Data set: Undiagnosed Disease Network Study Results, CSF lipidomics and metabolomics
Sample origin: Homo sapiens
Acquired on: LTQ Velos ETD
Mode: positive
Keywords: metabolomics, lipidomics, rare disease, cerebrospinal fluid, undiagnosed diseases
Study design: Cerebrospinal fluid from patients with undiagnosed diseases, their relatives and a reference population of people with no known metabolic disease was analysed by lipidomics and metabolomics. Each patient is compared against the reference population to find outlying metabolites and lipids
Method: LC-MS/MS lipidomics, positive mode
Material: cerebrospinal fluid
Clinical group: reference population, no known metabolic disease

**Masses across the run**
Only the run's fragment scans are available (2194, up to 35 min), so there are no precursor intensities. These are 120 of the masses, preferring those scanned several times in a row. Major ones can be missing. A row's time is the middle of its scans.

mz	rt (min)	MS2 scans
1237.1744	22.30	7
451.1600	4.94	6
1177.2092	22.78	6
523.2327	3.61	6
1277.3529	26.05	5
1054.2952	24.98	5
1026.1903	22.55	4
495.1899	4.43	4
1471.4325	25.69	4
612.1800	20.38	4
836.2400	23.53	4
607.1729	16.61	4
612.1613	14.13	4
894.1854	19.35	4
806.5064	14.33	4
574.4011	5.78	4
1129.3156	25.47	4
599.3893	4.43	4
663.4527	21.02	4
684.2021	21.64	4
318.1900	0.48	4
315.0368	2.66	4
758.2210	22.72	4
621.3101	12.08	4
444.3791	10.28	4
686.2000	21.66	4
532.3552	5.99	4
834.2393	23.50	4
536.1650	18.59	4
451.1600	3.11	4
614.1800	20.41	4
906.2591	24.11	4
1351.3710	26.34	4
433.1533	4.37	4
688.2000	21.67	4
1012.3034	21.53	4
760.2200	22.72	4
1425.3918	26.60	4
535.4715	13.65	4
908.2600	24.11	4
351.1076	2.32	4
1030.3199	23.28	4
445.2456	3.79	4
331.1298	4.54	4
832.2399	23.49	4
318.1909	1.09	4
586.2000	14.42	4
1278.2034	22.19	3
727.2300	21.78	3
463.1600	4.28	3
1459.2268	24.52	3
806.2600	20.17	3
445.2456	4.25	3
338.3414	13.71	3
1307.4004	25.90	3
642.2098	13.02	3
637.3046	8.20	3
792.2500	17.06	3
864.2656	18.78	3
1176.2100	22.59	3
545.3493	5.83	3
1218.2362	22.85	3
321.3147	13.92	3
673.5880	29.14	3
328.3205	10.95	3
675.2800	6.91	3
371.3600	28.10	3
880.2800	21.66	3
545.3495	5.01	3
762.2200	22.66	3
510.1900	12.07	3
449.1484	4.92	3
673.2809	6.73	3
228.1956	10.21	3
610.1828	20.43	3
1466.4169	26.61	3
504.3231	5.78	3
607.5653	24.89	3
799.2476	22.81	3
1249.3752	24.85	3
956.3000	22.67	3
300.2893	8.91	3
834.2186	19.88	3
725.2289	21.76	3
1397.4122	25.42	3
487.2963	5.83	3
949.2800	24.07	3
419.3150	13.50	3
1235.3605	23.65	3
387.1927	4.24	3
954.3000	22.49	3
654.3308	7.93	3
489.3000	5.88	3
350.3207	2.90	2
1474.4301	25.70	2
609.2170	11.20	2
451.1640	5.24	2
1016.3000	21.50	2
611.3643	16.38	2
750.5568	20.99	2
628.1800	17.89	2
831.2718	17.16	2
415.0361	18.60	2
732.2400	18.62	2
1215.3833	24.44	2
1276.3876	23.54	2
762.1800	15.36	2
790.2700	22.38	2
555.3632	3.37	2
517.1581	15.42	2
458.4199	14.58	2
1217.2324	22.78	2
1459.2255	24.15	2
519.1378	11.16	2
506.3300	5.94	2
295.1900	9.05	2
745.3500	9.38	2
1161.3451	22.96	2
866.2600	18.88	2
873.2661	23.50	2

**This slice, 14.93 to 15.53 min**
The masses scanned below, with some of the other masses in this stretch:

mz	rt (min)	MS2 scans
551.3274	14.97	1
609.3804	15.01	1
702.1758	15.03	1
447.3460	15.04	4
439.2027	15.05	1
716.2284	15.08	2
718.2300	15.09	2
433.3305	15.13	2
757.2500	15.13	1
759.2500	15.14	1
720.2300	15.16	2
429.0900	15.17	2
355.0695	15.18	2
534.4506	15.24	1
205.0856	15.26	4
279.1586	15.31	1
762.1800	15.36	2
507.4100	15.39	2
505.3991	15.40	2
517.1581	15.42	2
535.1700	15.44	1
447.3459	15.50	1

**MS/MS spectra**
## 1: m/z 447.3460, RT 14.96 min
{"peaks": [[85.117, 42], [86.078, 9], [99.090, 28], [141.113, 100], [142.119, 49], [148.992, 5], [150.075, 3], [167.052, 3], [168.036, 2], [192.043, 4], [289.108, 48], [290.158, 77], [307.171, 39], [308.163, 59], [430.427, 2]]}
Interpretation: Best ion formula, uncertain: C28H47O4+. A better scan would help confirm this. Some main peaks are unassigned, so the spectrum may be mixed.

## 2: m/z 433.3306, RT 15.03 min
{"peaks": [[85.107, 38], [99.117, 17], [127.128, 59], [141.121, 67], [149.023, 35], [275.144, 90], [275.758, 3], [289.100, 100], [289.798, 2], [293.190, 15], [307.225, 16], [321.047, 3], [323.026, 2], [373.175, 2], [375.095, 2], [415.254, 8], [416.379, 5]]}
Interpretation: Best ion formula, uncertain: C27H45O4+. A better scan would help confirm this. Some main peaks are unassigned, so the spectrum may be mixed.

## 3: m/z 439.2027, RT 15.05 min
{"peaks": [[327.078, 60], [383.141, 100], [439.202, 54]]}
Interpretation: Likely formula C26H31O4P ([M+H]+, ion C26H32O4P+). (p = 0.78).
Assigned peaks: 327.078 C18H16O4P+ | 383.141 C22H24O4P+ loss of C4H8 | 439.202 precursor

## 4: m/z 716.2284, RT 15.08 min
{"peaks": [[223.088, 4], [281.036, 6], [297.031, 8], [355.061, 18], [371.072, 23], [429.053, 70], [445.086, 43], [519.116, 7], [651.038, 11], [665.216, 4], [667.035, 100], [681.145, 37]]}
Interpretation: Reads as siloxane background ion. A better scan would help confirm this. (p = 0.93)

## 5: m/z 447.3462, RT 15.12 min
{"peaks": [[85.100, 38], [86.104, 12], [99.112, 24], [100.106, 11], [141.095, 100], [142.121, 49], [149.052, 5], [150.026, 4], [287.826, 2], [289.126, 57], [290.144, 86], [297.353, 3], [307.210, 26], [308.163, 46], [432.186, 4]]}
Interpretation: Best ion formula, uncertain: C28H47O4+. A better scan would help confirm this. Some main peaks are unassigned, so the spectrum may be mixed.

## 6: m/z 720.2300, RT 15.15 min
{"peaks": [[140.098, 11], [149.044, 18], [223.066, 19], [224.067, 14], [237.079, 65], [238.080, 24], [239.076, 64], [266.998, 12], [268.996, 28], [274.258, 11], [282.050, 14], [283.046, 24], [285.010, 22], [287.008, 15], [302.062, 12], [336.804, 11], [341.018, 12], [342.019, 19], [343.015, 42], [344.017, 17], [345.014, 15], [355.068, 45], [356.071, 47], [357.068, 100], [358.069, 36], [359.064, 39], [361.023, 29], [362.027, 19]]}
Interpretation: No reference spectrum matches. Tentative formulas, best first: C37H38NO14+, score 0.18.

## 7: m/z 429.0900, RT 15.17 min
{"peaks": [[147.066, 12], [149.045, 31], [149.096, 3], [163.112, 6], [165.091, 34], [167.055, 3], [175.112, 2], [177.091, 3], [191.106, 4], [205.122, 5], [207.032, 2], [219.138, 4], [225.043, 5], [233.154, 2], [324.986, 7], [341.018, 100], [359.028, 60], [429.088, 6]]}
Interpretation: Reads as siloxane background ion. (p = 0.95)

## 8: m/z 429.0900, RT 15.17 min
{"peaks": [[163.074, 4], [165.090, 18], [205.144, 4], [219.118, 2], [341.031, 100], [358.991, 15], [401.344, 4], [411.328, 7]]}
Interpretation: Reads as siloxane background ion. A better scan would help confirm this. (p = 0.93)

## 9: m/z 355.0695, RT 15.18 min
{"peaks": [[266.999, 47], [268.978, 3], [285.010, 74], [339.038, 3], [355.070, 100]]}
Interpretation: Reads as siloxane background ion. (p = 0.95)

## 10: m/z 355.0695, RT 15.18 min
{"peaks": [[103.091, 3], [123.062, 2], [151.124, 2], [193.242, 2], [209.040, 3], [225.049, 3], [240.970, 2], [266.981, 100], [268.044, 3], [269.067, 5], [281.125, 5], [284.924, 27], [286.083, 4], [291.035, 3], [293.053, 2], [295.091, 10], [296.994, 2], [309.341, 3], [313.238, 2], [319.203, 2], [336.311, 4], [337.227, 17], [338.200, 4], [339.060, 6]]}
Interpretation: Reads as siloxane background ion. A better scan would help confirm this. (p = 0.93)

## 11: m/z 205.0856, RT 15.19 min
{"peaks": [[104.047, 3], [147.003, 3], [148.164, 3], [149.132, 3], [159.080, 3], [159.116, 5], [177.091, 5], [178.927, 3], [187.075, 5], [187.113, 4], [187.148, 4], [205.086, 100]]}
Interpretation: Best ion formula, uncertain: C12H13O3+.

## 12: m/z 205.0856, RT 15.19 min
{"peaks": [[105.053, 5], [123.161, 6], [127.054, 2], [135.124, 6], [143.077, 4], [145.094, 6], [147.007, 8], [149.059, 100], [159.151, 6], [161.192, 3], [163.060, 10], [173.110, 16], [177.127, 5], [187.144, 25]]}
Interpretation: Best ion formula, uncertain: C12H13O3+. (p = 0.64).
Assigned peaks: 149.059 C9H9O2+ loss of C3H4O

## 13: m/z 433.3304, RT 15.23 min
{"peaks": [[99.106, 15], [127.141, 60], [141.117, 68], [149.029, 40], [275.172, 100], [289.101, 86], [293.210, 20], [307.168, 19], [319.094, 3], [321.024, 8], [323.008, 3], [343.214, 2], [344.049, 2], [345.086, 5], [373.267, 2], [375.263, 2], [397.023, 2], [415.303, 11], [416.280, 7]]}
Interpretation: Best ion formula, uncertain: C27H45O4+. A better scan would help confirm this. Some main peaks are unassigned, so the spectrum may be mixed.

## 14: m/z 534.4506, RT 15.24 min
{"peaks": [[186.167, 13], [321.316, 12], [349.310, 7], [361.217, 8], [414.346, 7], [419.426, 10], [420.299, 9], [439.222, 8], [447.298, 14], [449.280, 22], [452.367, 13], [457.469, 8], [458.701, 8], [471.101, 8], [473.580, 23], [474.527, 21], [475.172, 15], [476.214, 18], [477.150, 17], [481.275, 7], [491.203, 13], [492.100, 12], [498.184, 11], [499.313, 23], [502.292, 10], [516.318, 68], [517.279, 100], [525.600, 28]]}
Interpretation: Best ion formula, uncertain: C33H60NO4+. A better scan would help confirm this. Some main peaks are unassigned, so the spectrum may be mixed.

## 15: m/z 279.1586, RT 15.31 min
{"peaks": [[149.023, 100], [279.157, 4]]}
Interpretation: Likely formula C16H22O4 ([M+H]+, ion C16H23O4+). (p = 0.88). Class: Benzene and substituted derivatives.
Assigned peaks: 149.023 C8H5O3+ | 279.157 precursor

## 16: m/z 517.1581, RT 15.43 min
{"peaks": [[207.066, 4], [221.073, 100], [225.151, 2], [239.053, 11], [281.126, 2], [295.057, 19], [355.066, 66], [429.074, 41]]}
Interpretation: Reads as siloxane background ion. A better scan would help confirm this. (p = 0.93)

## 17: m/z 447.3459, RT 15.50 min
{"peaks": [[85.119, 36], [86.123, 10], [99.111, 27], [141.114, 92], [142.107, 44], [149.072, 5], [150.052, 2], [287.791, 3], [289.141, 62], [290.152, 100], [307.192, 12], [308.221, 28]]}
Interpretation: Best ion formula, uncertain: C28H47O4+. A better scan would help confirm this. Some main peaks are unassigned, so the spectrum may be mixed.

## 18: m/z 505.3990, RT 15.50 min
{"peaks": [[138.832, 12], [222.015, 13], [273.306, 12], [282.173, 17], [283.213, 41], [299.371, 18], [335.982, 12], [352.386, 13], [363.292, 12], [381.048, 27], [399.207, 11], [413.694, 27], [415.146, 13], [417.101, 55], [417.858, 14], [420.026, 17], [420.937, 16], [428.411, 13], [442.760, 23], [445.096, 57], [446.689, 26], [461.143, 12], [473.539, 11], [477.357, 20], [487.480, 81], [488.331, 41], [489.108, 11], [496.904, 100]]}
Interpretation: Best ion formula, uncertain: C30H53N2O4+. A better scan would help confirm this. Some main peaks are unassigned, so the spectrum may be mixed.

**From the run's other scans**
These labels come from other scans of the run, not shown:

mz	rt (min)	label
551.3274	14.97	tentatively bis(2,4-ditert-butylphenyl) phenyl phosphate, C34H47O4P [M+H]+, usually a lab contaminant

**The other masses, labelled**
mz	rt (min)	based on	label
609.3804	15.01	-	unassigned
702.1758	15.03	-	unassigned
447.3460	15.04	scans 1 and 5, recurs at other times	tentatively C28H47O4+ (the spectrum may be mixed) (perhaps background, or a peak's tail)
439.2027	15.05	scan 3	probably C26H31O4P [M+H]+
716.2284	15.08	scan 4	probably a siloxane background ion
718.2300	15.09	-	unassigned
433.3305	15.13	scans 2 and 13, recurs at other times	tentatively C27H45O4+ (the spectrum may be mixed) (perhaps background, or a peak's tail)
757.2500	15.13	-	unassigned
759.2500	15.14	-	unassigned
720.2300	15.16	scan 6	unassigned
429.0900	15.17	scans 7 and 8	probably a siloxane background ion
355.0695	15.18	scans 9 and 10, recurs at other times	probably a siloxane background ion (perhaps background, or a peak's tail)
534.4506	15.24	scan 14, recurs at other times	tentatively C33H60NO4+ (the spectrum may be mixed) (perhaps background, or a peak's tail)
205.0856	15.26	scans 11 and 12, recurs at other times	tentatively C12H13O3+ (perhaps background, or a peak's tail)
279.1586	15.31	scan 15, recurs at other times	probably C16H22O4 [M+H]+ (perhaps background, or a peak's tail)
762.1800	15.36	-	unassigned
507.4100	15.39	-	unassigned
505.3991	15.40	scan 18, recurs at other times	tentatively C30H53N2O4+ (the spectrum may be mixed) (perhaps background, or a peak's tail)
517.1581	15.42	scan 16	probably a siloxane background ion
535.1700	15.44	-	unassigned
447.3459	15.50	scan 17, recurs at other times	tentatively C28H47O4+ (the spectrum may be mixed) (perhaps background, or a peak's tail)